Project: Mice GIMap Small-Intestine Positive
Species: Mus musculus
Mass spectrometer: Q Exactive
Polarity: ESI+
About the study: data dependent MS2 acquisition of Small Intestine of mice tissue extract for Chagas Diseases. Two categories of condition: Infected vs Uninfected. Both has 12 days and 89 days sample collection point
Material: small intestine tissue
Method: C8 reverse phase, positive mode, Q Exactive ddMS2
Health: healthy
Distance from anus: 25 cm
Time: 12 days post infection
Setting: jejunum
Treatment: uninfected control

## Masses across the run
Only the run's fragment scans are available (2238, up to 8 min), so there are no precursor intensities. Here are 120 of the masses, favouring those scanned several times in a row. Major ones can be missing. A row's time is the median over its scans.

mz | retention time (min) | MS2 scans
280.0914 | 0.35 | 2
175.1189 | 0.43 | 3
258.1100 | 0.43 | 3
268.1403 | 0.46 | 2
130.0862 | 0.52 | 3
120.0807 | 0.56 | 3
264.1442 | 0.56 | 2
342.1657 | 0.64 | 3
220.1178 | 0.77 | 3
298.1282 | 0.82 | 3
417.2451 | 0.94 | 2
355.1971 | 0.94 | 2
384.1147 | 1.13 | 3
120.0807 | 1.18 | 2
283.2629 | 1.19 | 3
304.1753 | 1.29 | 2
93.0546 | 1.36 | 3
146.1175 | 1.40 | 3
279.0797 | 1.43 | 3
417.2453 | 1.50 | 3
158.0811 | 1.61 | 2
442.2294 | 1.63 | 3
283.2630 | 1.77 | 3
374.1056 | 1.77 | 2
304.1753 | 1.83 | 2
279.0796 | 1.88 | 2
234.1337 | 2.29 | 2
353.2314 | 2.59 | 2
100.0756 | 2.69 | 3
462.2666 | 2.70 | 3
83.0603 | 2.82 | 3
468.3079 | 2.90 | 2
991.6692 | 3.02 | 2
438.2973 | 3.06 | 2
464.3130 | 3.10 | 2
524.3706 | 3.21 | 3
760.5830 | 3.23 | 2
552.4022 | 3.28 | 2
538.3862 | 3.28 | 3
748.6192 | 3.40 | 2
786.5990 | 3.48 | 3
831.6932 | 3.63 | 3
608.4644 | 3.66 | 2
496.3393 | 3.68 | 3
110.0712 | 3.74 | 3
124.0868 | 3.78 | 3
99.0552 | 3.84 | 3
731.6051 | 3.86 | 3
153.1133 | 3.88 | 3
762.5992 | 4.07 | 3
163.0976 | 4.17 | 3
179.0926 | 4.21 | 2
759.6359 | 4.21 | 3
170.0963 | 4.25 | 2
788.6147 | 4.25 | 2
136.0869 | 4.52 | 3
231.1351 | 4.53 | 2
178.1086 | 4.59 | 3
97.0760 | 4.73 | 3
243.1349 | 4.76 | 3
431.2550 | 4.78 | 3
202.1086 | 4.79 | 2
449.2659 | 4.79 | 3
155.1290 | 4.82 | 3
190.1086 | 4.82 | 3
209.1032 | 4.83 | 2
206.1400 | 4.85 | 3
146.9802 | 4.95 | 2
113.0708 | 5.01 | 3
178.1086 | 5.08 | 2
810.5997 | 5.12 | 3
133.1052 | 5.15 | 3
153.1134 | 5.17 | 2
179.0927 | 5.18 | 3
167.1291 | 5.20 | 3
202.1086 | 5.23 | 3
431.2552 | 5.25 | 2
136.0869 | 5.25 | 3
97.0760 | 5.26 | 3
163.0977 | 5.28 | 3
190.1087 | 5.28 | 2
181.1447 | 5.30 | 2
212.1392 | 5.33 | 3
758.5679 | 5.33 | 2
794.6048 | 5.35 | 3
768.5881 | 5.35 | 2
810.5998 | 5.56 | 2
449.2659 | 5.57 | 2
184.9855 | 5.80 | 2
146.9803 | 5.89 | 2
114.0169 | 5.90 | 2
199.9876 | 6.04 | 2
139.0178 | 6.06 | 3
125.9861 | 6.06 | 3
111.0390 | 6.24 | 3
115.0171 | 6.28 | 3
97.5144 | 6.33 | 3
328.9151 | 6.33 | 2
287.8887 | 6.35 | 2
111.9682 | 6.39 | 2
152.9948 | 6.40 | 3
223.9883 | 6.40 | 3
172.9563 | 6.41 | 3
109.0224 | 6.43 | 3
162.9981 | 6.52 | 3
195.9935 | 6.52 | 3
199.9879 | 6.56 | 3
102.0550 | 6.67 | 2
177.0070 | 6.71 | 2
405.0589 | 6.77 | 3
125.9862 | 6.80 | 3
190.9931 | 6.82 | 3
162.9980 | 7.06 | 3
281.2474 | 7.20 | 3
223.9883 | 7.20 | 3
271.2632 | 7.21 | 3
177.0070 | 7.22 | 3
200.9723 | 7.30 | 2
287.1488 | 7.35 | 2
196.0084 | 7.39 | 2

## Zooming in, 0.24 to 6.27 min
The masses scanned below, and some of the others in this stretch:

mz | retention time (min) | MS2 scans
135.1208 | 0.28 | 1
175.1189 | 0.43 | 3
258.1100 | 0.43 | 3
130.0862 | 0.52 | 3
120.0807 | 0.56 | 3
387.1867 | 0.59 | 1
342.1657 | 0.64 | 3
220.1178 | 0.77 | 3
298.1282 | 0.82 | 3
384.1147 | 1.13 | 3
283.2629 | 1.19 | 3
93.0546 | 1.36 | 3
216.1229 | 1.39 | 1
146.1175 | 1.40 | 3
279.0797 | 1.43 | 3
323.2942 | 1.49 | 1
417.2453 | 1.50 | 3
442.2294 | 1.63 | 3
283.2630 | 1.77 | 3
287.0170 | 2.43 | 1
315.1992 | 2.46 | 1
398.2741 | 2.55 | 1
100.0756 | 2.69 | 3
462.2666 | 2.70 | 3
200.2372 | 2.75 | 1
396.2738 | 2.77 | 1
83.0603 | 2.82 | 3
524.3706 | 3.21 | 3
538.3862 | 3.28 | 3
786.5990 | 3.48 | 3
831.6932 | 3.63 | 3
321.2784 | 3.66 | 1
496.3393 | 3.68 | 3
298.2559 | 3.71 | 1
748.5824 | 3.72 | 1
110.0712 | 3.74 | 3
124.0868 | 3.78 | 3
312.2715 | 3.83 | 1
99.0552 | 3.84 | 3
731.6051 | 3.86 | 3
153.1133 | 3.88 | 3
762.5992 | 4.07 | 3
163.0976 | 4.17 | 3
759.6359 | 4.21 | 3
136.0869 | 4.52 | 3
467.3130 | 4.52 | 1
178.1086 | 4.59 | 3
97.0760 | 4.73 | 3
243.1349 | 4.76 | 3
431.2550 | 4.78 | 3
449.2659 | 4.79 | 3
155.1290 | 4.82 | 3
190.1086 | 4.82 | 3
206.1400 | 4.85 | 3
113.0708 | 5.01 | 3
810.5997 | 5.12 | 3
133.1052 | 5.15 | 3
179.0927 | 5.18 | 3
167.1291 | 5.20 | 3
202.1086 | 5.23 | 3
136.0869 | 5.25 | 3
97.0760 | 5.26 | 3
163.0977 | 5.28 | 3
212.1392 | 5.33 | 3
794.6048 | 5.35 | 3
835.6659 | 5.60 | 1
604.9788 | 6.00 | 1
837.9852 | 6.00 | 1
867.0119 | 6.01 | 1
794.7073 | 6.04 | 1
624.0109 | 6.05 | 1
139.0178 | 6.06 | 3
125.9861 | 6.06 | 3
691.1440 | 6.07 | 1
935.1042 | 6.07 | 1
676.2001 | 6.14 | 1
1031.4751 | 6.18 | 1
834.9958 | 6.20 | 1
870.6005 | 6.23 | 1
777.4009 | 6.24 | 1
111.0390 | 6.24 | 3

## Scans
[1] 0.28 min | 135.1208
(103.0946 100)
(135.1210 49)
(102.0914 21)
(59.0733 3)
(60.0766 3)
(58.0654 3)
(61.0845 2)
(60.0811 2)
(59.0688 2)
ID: Ion formula probably C6H16NO2+. The selected precursor is its M+1 isotope peak.

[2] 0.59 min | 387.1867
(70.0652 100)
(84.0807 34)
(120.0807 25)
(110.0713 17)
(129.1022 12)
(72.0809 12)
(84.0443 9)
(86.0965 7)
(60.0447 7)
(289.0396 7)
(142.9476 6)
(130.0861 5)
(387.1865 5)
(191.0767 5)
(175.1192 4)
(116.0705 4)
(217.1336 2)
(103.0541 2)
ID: Ion formula probably C16H27N4O7+. Another ion of the same compound would help confirm this. (p = 0.84).
Peaks:
387.1865 C16H27N4O7+ precursor
191.0767 C5H11N4O4+
175.1192 C6H15N4O2+
130.0861 C6H12NO2+
129.1022 C6H13N2O+
120.0807 C8H10N+
116.0705 C5H10NO2+
110.0713 C5H8N3+
86.0965 C5H12N+
84.0807 C5H10N+
84.0443 C4H6NO+
72.0809 C4H10N+
70.0652 C4H8N+
60.0447 C2H6NO+

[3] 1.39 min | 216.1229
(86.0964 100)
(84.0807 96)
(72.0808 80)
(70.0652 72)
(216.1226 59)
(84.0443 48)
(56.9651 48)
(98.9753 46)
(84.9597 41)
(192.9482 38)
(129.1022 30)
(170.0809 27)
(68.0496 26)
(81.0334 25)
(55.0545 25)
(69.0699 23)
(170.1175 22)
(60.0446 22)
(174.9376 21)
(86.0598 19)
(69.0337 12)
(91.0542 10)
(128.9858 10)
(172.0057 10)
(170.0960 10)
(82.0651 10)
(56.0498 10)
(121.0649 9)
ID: Ion C10H18NO4+, likely [M+H]+ of C10H17NO4; structure open. (p = 0.84).
Peaks:
216.1226 C10H18NO4+ precursor
170.1175 C9H16NO2+ loss of CH2O2
170.0809 C8H12NO3+ loss of C2H6O
121.0649 C8H9O+
91.0542 C7H7+
86.0964 C5H12N+
86.0598 C4H8NO+
84.0807 C5H10N+
84.0443 C4H6NO+
82.0651 C5H8N+
81.0334 C5H5O+
72.0808 C4H10N+
70.0652 C4H8N+
69.0699 C5H9+
69.0337 C4H5O+
68.0496 C4H6N+
60.0446 C2H6NO+
56.0498 C3H6N+
55.0545 C4H7+

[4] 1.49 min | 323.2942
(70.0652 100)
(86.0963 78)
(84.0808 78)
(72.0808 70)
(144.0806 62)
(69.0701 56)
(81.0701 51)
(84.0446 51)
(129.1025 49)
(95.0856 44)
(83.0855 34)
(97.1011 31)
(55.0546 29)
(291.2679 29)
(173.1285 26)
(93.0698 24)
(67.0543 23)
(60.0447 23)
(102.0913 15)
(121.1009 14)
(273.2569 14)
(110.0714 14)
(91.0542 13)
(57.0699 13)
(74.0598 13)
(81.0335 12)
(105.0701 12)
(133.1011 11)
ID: Neutral losses: CH4O to 291.2679. By mass alone: 121.1009 C9H13+, 110.0714 C5H8N3+, 105.0701 C8H9+, 102.0913 C5H12NO+, 97.1011 C7H13+, 95.0856 C7H11+, 93.0698 C7H9+, 91.0542 C7H7+, 86.0963 C5H12N+, 84.0808 C5H10N+, 84.0446 C4H6NO+, 83.0855 C6H11+, 81.0701 C6H9+, 81.0335 C5H5O+, 74.0598 C3H8NO+, 72.0808 C4H10N+, 70.0652 C4H8N+, 69.0701 C5H9+, 67.0543 C5H7+, 60.0447 C2H6NO+, 57.0699 C4H9+, 55.0546 C4H7+. Possible markers: 86.0963 (leucine or isoleucine immonium), 84.0808 (lysine or pipecolate immonium), 84.0446 (glutamate or glutamine fragment). No formula scored well. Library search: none.

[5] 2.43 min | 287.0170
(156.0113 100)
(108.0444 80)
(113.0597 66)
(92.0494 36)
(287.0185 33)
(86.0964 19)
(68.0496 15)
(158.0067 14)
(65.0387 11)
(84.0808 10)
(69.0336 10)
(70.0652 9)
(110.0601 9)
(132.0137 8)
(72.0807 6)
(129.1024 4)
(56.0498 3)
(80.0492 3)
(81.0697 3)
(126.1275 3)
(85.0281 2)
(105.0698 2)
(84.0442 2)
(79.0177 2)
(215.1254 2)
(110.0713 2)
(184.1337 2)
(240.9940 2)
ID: By mass alone: 110.0601 C6H8NO+, 108.0444 C6H6NO+, 86.0964 C5H12N+, 84.0808 C5H10N+, 72.0807 C4H10N+, 70.0652 C4H8N+, 69.0336 C4H5O+, 68.0496 C4H6N+, 65.0387 C5H5+. Possible markers: 86.0964 (leucine or isoleucine immonium). No formula scored well. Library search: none.

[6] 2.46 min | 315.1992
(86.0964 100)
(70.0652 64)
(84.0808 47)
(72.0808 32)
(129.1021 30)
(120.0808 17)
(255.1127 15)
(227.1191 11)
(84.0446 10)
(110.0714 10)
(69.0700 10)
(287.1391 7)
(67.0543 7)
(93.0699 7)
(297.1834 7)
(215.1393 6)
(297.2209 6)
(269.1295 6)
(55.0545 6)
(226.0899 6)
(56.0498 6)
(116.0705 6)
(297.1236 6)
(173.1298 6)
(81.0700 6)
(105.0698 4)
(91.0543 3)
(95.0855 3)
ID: By mass alone: 129.1021 C6H13N2O+, 116.0705 C5H10NO2+, 110.0714 C5H8N3+, 93.0699 C7H9+, 86.0964 C5H12N+, 84.0808 C5H10N+, 84.0446 C4H6NO+, 81.0700 C6H9+, 72.0808 C4H10N+, 70.0652 C4H8N+, 69.0700 C5H9+, 67.0543 C5H7+, 56.0498 C3H6N+, 55.0545 C4H7+. Possible markers: 86.0964 (leucine or isoleucine immonium), 84.0808 (lysine or pipecolate immonium), 70.0652 (proline immonium). No formula scored well. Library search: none.

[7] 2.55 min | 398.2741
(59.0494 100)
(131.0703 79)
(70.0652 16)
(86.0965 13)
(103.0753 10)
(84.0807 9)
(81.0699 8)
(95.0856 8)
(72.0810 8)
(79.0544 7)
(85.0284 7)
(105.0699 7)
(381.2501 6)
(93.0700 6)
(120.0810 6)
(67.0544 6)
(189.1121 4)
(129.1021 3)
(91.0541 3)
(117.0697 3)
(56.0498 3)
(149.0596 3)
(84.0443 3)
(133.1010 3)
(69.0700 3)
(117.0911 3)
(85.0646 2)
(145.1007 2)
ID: Ion C18H40NO8+, likely [M+NH4]+ of C18H36O8; structure open. A better scan would help confirm this. (p = 0.78).
Structure candidates for C18H36O8 [M+NH4]+, most likely first:
CC(O)COC(C)COC(C)COC(C)COC(C)COC(C)C(=O)O (in silico), p=0.14
not listed, p=0.86
Peaks:
131.0703 C6H11O3+
105.0699 C8H9+
103.0753 C5H11O2+
95.0856 C7H11+
93.0700 C7H9+
85.0284 C4H5O2+
81.0699 C6H9+
79.0544 C6H7+
67.0544 C5H7+
59.0494 C3H7O+

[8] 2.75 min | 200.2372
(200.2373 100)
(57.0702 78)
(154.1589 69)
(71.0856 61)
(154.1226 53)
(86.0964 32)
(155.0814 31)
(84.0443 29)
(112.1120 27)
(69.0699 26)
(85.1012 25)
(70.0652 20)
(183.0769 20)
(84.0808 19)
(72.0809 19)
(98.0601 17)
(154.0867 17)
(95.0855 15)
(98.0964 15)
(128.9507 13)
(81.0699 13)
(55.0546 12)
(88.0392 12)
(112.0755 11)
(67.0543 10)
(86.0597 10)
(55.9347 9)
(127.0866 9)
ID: The ion is C13H30N+.

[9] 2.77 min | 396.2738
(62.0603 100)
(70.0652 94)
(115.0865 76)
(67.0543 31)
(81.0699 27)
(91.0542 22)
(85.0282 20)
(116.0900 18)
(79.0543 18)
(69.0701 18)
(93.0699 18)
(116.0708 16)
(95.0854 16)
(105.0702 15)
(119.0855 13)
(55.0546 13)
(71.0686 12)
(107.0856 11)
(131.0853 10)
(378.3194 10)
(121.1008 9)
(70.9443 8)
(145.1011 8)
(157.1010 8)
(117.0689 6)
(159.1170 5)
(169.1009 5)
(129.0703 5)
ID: Ion C22H38NO5+, likely [M+H]+ of C22H37NO5; structure open. (p = 0.77).
Structure candidates for C22H37NO5 [M+H]+, most likely first:
Prostaglandin H2-ethanolamine, CCCCCC(O)C=CC1C2CC(OO2)C1CC=CCCCC(=O)NCCO, p=0.40
PGI2-EA, CCCCCC(O)C=CC1C(O)CC2OC(=CCCCC(=O)NCCO)CC21, p=0.07
not listed, p=0.53
Peaks:
169.1009 C13H13+
159.1170 C12H15+
157.1010 C12H13+
145.1011 C11H13+
131.0853 C10H11+
129.0703 C10H9+
121.1008 C9H13+
119.0855 C9H11+
117.0689 C9H9+
116.0708 C5H10NO2+
107.0856 C8H11+
105.0702 C8H9+
95.0854 C7H11+
93.0699 C7H9+
91.0542 C7H7+
85.0282 C4H5O2+
81.0699 C6H9+
79.0543 C6H7+
70.0652 C4H8N+
69.0701 C5H9+
67.0543 C5H7+
62.0603 C2H8NO+
55.0546 C4H7+

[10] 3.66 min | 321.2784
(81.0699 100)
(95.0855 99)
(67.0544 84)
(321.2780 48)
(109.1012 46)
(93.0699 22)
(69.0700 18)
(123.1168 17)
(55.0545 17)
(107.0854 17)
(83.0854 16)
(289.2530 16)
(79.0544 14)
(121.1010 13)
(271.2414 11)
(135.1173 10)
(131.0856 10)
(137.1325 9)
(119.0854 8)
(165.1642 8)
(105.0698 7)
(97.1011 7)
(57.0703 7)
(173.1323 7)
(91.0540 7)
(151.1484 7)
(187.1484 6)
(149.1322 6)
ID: The ion is C21H37O2+. (p = 1.00).
Peaks:
321.2780 C21H37O2+ precursor
289.2530 C20H33O+ loss of CH4O
271.2414 C20H31+
173.1323 C13H17+
165.1642 C12H21+
151.1484 C11H19+
149.1322 C11H17+
137.1325 C10H17+
135.1173 C10H15+
131.0856 C10H11+
123.1168 C9H15+
121.1010 C9H13+
119.0854 C9H11+
109.1012 C8H13+
107.0854 C8H11+
105.0698 C8H9+
97.1011 C7H13+
95.0855 C7H11+
93.0699 C7H9+
91.0540 C7H7+
83.0854 C6H11+
81.0699 C6H9+
79.0544 C6H7+
69.0700 C5H9+
67.0544 C5H7+
57.0703 C4H9+
55.0545 C4H7+

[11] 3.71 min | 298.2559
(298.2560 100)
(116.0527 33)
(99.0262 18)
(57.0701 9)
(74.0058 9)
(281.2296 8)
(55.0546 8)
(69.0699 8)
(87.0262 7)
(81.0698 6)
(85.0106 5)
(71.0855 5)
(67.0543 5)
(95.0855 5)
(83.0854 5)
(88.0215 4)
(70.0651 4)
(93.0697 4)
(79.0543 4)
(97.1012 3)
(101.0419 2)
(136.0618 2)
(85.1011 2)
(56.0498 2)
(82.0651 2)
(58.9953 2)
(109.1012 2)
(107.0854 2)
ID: Formula C18H35NS ([M+H]+), rings plus double bonds: 2. No structure assigned.
Peaks:
298.2560 C18H36NS+ precursor
281.2296 C18H33S+ loss of NH3
116.0527 C5H10NS+
109.1012 C8H13+
107.0854 C8H11+
101.0419 C5H9S+
99.0262 C5H7S+
97.1012 C7H13+
95.0855 C7H11+
93.0697 C7H9+
88.0215 C3H6NS+
87.0262 C4H7S+
85.1011 C6H13+
85.0106 C4H5S+
83.0854 C6H11+
82.0651 C5H8N+
81.0698 C6H9+
79.0543 C6H7+
74.0058 C2H4NS+
71.0855 C5H11+
70.0651 C4H8N+
69.0699 C5H9+
67.0543 C5H7+
58.9953 C2H3S+
57.0701 C4H9+
56.0498 C3H6N+
55.0546 C4H7+

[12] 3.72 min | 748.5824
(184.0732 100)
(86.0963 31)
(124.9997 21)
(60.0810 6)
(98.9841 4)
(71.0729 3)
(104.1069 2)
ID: Level 3: PC 33:0 | C41H82NO8P | [M+H]+.
Peaks:
184.0732 C5H15NO4P+
124.9997 C2H6O4P+
86.0963 C5H12N+
60.0810 C3H10N+

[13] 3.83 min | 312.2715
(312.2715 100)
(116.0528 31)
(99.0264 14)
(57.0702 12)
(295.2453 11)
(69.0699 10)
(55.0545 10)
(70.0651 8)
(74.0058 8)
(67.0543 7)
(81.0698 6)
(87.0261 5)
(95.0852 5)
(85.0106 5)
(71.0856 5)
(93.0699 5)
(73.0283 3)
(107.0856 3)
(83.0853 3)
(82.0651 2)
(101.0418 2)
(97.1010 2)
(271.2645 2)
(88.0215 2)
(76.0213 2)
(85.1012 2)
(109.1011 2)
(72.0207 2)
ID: Ion formula probably C19H38NS+. (p = 0.81).
Peaks:
312.2715 C19H38NS+ precursor
295.2453 C19H35S+ loss of NH3
116.0528 C5H10NS+
109.1011 C8H13+
107.0856 C8H11+
101.0418 C5H9S+
99.0264 C5H7S+
97.1010 C7H13+
95.0852 C7H11+
93.0699 C7H9+
88.0215 C3H6NS+
87.0261 C4H7S+
85.1012 C6H13+
85.0106 C4H5S+
83.0853 C6H11+
82.0651 C5H8N+
81.0698 C6H9+
76.0213 C2H6NS+
74.0058 C2H4NS+
71.0856 C5H11+
70.0651 C4H8N+
69.0699 C5H9+
67.0543 C5H7+
57.0702 C4H9+
55.0545 C4H7+

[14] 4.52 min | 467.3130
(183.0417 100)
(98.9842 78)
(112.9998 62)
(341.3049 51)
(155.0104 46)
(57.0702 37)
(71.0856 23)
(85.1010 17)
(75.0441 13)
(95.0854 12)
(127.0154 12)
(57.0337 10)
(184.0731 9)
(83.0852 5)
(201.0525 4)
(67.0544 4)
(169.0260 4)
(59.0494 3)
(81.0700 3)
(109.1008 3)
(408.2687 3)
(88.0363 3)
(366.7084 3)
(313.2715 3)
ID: Ion C23H48O7P+, likely [M+H]+ of C23H47O7P; structure open. (p = 0.96).
Structure candidates for C23H47O7P [M+H]+, most likely first:
CCCCCCCCCCCCCCCCCC(=O)OCC(O)COP(=O)(O)OCC (in silico), p=0.14
CCCCCCCCCCCCCCCCCC(=O)OCC(O)COP(=O)(OC)OC (in silico), p=0.08
not listed, p=0.78
Peaks:
341.3049 C21H41O3+
201.0525 C5H14O6P+
183.0417 C5H12O5P+
155.0104 C3H8O5P+
127.0154 C2H8O4P+
112.9998 CH6O4P+
98.9842 H4O4P+
95.0854 C7H11+
85.1010 C6H13+
83.0852 C6H11+
75.0441 C3H7O2+
71.0856 C5H11+
57.0702 C4H9+
57.0337 C3H5O+

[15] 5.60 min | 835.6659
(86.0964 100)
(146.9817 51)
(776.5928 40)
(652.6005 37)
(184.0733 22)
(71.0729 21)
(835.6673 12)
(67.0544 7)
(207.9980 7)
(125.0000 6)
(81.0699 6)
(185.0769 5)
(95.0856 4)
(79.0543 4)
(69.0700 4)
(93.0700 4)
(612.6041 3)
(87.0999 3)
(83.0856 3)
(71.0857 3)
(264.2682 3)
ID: Ion C47H93N2NaO6P+, likely [M+Na]+ of C47H93N2O6P; structure open. (p = 0.91). Likely class: Sphingolipids.
Peaks:
835.6673 C47H93N2NaO6P+ precursor
776.5928 C44H84NNaO6P+ loss of C3H9N
207.9980 C3H8NNaO6P+
146.9817 C2H5NaO4P+
95.0856 C7H11+
86.0964 C5H12N+
81.0699 C6H9+
79.0543 C6H7+
69.0700 C5H9+
67.0544 C5H7+

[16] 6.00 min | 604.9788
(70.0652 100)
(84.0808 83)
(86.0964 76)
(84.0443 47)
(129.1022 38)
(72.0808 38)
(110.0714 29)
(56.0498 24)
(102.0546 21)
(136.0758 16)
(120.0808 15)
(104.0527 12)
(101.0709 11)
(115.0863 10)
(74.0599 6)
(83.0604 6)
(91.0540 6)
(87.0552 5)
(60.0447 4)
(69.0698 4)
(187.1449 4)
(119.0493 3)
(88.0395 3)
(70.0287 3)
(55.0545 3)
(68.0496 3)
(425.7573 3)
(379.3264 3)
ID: By mass alone: 136.0758 C8H10NO+, 129.1022 C6H13N2O+, 120.0808 C8H10N+, 115.0863 C5H11N2O+, 110.0714 C5H8N3+, 102.0546 C4H8NO2+, 101.0709 C4H9N2O+, 91.0540 C7H7+, 87.0552 C3H7N2O+, 86.0964 C5H12N+, 84.0808 C5H10N+, 84.0443 C4H6NO+, 83.0604 C4H7N2+, 74.0599 C3H8NO+, 72.0808 C4H10N+, 70.0652 C4H8N+, 56.0498 C3H6N+. Possible markers: 136.0758 (tyrosine immonium), 120.0808 (phenylalanine immonium), 110.0714 (histidine immonium). No formula scored well. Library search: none.

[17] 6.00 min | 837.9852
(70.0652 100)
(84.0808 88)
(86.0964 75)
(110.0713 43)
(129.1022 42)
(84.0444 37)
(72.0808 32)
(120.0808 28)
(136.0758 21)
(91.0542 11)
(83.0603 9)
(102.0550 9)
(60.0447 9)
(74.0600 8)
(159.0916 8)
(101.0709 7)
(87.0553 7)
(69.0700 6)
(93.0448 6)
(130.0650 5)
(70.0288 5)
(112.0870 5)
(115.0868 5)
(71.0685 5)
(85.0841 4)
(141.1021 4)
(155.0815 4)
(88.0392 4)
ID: By mass alone: 159.0916 C10H11N2+, 136.0758 C8H10NO+, 130.0650 C9H8N+, 129.1022 C6H13N2O+, 120.0808 C8H10N+, 110.0713 C5H8N3+, 102.0550 C4H8NO2+, 101.0709 C4H9N2O+, 93.0448 C5H5N2+, 91.0542 C7H7+, 87.0553 C3H7N2O+, 86.0964 C5H12N+, 84.0808 C5H10N+, 84.0444 C4H6NO+, 83.0603 C4H7N2+, 74.0600 C3H8NO+, 72.0808 C4H10N+, 70.0652 C4H8N+, 69.0700 C5H9+, 60.0447 C2H6NO+. Possible markers: 136.0758 (tyrosine immonium), 120.0808 (phenylalanine immonium), 110.0713 (histidine immonium). No formula scored well. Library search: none.

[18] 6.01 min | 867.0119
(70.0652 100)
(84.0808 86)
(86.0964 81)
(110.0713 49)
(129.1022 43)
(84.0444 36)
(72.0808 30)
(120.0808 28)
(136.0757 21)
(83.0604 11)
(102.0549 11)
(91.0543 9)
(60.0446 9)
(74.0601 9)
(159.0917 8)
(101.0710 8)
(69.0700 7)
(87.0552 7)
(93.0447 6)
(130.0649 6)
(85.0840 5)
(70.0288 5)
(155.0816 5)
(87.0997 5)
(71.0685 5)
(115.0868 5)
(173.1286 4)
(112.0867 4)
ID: By mass alone: 159.0917 C10H11N2+, 136.0757 C8H10NO+, 130.0649 C9H8N+, 129.1022 C6H13N2O+, 120.0808 C8H10N+, 110.0713 C5H8N3+, 102.0549 C4H8NO2+, 101.0710 C4H9N2O+, 93.0447 C5H5N2+, 91.0543 C7H7+, 87.0552 C3H7N2O+, 86.0964 C5H12N+, 84.0808 C5H10N+, 84.0444 C4H6NO+, 83.0604 C4H7N2+, 74.0601 C3H8NO+, 72.0808 C4H10N+, 70.0652 C4H8N+, 69.0700 C5H9+, 60.0446 C2H6NO+. Possible markers: 136.0757 (tyrosine immonium), 120.0808 (phenylalanine immonium), 110.0713 (histidine immonium). No formula scored well. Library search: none.

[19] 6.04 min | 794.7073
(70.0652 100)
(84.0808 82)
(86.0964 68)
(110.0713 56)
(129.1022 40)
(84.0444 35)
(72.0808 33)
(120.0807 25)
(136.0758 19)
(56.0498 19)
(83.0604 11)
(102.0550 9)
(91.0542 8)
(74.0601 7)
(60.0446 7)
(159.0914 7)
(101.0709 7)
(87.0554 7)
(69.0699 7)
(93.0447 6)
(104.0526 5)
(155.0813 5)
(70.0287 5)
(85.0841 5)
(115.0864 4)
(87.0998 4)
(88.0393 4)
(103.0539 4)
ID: By mass alone: 159.0914 C10H11N2+, 136.0758 C8H10NO+, 129.1022 C6H13N2O+, 120.0807 C8H10N+, 110.0713 C5H8N3+, 102.0550 C4H8NO2+, 101.0709 C4H9N2O+, 93.0447 C5H5N2+, 91.0542 C7H7+, 87.0554 C3H7N2O+, 86.0964 C5H12N+, 84.0808 C5H10N+, 84.0444 C4H6NO+, 83.0604 C4H7N2+, 74.0601 C3H8NO+, 72.0808 C4H10N+, 70.0652 C4H8N+, 69.0699 C5H9+, 60.0446 C2H6NO+, 56.0498 C3H6N+. Possible markers: 136.0758 (tyrosine immonium), 120.0807 (phenylalanine immonium), 110.0713 (histidine immonium). No formula scored well. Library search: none.

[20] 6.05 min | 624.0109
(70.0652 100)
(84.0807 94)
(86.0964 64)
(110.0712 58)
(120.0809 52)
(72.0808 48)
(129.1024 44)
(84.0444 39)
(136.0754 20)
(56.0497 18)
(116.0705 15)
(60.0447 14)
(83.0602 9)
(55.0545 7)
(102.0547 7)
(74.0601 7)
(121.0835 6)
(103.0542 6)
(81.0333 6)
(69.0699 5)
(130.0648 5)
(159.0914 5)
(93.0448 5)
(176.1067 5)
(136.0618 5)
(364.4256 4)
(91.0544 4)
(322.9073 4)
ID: By mass alone: 159.0914 C10H11N2+, 136.0754 C8H10NO+, 130.0648 C9H8N+, 129.1024 C6H13N2O+, 120.0809 C8H10N+, 116.0705 C5H10NO2+, 110.0712 C5H8N3+, 103.0542 C8H7+, 102.0547 C4H8NO2+, 93.0448 C5H5N2+, 86.0964 C5H12N+, 84.0807 C5H10N+, 84.0444 C4H6NO+, 83.0602 C4H7N2+, 81.0333 C5H5O+, 74.0601 C3H8NO+, 72.0808 C4H10N+, 70.0652 C4H8N+, 69.0699 C5H9+, 60.0447 C2H6NO+, 56.0497 C3H6N+, 55.0545 C4H7+. Possible markers: 136.0754 (tyrosine immonium), 120.0809 (phenylalanine immonium), 110.0712 (histidine immonium). No formula scored well. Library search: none.

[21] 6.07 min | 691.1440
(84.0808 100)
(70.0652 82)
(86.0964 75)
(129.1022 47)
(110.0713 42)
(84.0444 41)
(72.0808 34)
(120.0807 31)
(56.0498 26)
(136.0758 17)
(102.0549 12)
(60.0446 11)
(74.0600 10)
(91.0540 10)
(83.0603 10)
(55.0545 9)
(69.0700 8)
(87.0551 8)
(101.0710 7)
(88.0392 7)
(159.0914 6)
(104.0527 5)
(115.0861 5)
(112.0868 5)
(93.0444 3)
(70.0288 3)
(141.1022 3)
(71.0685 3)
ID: By mass alone: 159.0914 C10H11N2+, 136.0758 C8H10NO+, 129.1022 C6H13N2O+, 120.0807 C8H10N+, 115.0861 C5H11N2O+, 110.0713 C5H8N3+, 102.0549 C4H8NO2+, 101.0710 C4H9N2O+, 91.0540 C7H7+, 88.0392 C3H6NO2+, 87.0551 C3H7N2O+, 86.0964 C5H12N+, 84.0808 C5H10N+, 84.0444 C4H6NO+, 83.0603 C4H7N2+, 74.0600 C3H8NO+, 72.0808 C4H10N+, 70.0652 C4H8N+, 69.0700 C5H9+, 60.0446 C2H6NO+, 56.0498 C3H6N+, 55.0545 C4H7+. Possible markers: 136.0758 (tyrosine immonium), 120.0807 (phenylalanine immonium), 110.0713 (histidine immonium). No formula scored well. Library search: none.

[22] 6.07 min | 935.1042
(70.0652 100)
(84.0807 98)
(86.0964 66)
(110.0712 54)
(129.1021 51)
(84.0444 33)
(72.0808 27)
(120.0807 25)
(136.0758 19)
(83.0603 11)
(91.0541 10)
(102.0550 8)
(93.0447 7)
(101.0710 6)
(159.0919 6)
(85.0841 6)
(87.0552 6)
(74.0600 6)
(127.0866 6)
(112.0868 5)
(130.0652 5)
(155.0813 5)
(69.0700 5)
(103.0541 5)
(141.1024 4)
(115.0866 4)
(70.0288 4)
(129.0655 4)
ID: By mass alone: 159.0919 C10H11N2+, 136.0758 C8H10NO+, 130.0652 C9H8N+, 129.1021 C6H13N2O+, 127.0866 C6H11N2O+, 120.0807 C8H10N+, 112.0868 C5H10N3+, 110.0712 C5H8N3+, 102.0550 C4H8NO2+, 101.0710 C4H9N2O+, 93.0447 C5H5N2+, 91.0541 C7H7+, 87.0552 C3H7N2O+, 86.0964 C5H12N+, 84.0807 C5H10N+, 84.0444 C4H6NO+, 83.0603 C4H7N2+, 74.0600 C3H8NO+, 72.0808 C4H10N+, 70.0652 C4H8N+. Possible markers: 136.0758 (tyrosine immonium), 120.0807 (phenylalanine immonium), 110.0712 (histidine immonium). No formula scored well. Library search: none.

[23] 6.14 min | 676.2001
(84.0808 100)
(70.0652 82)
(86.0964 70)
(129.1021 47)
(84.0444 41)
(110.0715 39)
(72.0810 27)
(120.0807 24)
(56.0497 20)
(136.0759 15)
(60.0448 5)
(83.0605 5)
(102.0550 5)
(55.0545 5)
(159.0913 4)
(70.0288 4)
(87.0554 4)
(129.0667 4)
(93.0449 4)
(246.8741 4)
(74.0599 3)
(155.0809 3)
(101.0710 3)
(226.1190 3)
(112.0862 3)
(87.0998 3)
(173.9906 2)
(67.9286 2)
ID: By mass alone: 136.0759 C8H10NO+, 129.1021 C6H13N2O+, 120.0807 C8H10N+, 110.0715 C5H8N3+, 102.0550 C4H8NO2+, 86.0964 C5H12N+, 84.0808 C5H10N+, 84.0444 C4H6NO+, 83.0605 C4H7N2+, 72.0810 C4H10N+, 70.0652 C4H8N+, 60.0448 C2H6NO+, 56.0497 C3H6N+, 55.0545 C4H7+. Possible markers: 120.0807 (phenylalanine immonium), 110.0715 (histidine immonium), 86.0964 (leucine or isoleucine immonium). No formula scored well. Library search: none.

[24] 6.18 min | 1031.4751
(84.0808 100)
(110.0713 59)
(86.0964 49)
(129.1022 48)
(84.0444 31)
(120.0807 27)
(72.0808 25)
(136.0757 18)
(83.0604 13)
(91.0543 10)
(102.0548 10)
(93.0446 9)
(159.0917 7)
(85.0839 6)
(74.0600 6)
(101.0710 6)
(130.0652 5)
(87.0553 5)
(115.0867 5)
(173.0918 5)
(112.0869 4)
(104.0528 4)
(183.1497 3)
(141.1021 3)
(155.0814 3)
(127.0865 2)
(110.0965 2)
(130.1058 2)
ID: By mass alone: 159.0917 C10H11N2+, 136.0757 C8H10NO+, 130.0652 C9H8N+, 129.1022 C6H13N2O+, 120.0807 C8H10N+, 110.0713 C5H8N3+, 102.0548 C4H8NO2+, 101.0710 C4H9N2O+, 93.0446 C5H5N2+, 91.0543 C7H7+, 86.0964 C5H12N+, 84.0808 C5H10N+, 84.0444 C4H6NO+, 83.0604 C4H7N2+, 74.0600 C3H8NO+, 72.0808 C4H10N+. Possible markers: 136.0757 (tyrosine immonium), 120.0807 (phenylalanine immonium), 110.0713 (histidine immonium). No formula scored well. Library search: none.

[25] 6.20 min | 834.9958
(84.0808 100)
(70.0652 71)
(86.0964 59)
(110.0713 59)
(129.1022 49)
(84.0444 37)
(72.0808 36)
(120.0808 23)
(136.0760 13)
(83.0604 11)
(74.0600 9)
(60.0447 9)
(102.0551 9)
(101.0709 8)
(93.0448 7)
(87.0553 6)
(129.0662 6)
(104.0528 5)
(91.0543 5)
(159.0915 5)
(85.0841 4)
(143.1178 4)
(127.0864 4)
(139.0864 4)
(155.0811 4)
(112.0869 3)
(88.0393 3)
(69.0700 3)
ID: By mass alone: 136.0760 C8H10NO+, 129.1022 C6H13N2O+, 129.0662 C5H9N2O2+, 120.0808 C8H10N+, 110.0713 C5H8N3+, 102.0551 C4H8NO2+, 101.0709 C4H9N2O+, 93.0448 C5H5N2+, 87.0553 C3H7N2O+, 86.0964 C5H12N+, 84.0808 C5H10N+, 84.0444 C4H6NO+, 83.0604 C4H7N2+, 74.0600 C3H8NO+, 72.0808 C4H10N+, 70.0652 C4H8N+, 60.0447 C2H6NO+. Possible markers: 120.0808 (phenylalanine immonium), 110.0713 (histidine immonium), 86.0964 (leucine or isoleucine immonium). No formula scored well. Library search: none.

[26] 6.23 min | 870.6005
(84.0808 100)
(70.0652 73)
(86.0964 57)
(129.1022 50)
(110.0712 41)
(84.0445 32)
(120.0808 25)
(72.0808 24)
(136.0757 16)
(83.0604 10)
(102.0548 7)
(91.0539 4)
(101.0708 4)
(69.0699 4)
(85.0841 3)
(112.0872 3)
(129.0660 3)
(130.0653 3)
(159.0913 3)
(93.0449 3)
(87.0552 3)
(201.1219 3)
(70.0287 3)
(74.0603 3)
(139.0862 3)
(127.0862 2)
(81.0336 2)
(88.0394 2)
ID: By mass alone: 136.0757 C8H10NO+, 129.1022 C6H13N2O+, 120.0808 C8H10N+, 110.0712 C5H8N3+, 102.0548 C4H8NO2+, 86.0964 C5H12N+, 84.0808 C5H10N+, 84.0445 C4H6NO+, 83.0604 C4H7N2+, 72.0808 C4H10N+, 70.0652 C4H8N+. Possible markers: 136.0757 (tyrosine immonium), 120.0808 (phenylalanine immonium), 110.0712 (histidine immonium). No formula scored well. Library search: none.

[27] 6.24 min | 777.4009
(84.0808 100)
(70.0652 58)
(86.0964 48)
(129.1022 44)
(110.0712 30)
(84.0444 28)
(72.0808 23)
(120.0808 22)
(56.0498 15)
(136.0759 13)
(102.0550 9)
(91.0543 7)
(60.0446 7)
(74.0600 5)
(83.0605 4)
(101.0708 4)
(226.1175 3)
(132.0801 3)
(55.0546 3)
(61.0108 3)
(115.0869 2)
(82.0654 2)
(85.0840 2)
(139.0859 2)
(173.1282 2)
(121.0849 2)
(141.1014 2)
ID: By mass alone: 136.0759 C8H10NO+, 129.1022 C6H13N2O+, 120.0808 C8H10N+, 110.0712 C5H8N3+, 102.0550 C4H8NO2+, 91.0543 C7H7+, 86.0964 C5H12N+, 84.0808 C5H10N+, 84.0444 C4H6NO+, 72.0808 C4H10N+, 70.0652 C4H8N+, 60.0446 C2H6NO+, 56.0498 C3H6N+. Possible markers: 120.0808 (phenylalanine immonium), 110.0712 (histidine immonium), 86.0964 (leucine or isoleucine immonium). No formula scored well. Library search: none.

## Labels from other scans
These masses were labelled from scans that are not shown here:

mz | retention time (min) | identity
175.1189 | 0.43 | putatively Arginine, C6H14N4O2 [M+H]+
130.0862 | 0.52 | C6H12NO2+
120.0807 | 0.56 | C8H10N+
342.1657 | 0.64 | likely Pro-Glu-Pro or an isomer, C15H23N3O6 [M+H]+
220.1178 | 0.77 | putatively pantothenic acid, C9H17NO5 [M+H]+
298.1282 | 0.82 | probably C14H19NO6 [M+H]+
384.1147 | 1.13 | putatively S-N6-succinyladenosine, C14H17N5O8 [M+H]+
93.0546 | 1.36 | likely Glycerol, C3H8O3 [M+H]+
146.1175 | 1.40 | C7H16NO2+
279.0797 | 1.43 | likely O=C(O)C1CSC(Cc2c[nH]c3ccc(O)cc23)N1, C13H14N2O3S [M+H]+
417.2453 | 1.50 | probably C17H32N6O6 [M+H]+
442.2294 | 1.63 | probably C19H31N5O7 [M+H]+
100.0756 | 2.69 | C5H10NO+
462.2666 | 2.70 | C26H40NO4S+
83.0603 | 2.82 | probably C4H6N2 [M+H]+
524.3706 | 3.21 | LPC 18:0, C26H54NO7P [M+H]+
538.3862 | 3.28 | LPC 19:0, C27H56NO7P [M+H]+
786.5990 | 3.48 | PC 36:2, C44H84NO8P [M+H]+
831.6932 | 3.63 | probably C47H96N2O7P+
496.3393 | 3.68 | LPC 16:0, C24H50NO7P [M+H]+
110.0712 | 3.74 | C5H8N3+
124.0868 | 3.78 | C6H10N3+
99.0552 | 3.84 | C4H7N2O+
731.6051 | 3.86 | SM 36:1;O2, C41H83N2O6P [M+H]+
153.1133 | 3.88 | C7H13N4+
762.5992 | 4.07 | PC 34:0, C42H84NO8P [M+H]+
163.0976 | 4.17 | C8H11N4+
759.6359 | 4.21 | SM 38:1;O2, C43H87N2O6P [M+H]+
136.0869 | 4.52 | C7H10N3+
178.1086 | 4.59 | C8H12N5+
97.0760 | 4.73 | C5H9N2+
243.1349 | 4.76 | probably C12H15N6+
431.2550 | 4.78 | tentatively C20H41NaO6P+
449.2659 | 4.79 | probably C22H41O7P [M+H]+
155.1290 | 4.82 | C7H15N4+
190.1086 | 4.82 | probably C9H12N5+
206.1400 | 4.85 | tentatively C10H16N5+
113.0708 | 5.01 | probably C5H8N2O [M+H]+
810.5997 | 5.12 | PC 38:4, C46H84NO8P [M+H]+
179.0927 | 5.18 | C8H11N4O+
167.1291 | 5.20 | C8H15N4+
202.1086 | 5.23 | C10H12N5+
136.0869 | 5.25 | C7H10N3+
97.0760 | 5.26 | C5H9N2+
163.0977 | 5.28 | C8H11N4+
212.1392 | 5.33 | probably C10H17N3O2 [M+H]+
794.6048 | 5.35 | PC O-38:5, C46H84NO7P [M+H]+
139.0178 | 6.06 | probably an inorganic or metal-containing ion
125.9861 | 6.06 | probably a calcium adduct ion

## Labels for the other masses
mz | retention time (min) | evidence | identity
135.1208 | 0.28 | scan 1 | perhaps an isotope peak of C6H16NO2+
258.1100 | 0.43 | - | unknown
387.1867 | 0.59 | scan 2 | tentatively C16H27N4O7+
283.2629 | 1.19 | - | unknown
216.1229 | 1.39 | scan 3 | probably C10H17NO4 [M+H]+
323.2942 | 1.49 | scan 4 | unknown
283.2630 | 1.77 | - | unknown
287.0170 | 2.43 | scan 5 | unknown
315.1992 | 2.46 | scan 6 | unknown
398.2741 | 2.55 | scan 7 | probably C18H36O8 [M+NH4]+
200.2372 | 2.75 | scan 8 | probably C13H30N+
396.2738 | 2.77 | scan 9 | probably C22H37NO5 [M+H]+
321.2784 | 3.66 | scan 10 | C21H37O2+
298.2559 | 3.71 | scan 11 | probably C18H35NS [M+H]+
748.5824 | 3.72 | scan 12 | PC 33:0, C41H82NO8P [M+H]+
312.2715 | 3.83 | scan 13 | tentatively C19H38NS+
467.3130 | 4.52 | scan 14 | probably C23H47O7P [M+H]+
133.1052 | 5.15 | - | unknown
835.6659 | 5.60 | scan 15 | probably C47H93N2O6P [M+Na]+
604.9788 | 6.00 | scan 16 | unknown
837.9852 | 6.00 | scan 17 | unknown
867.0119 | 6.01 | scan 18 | unknown
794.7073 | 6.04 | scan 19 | unknown
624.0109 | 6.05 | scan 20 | unknown
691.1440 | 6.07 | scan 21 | unknown
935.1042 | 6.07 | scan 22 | unknown
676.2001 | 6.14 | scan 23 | unknown
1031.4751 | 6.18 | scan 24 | unknown
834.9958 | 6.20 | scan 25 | unknown
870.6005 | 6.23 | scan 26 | unknown
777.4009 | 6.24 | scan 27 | unknown
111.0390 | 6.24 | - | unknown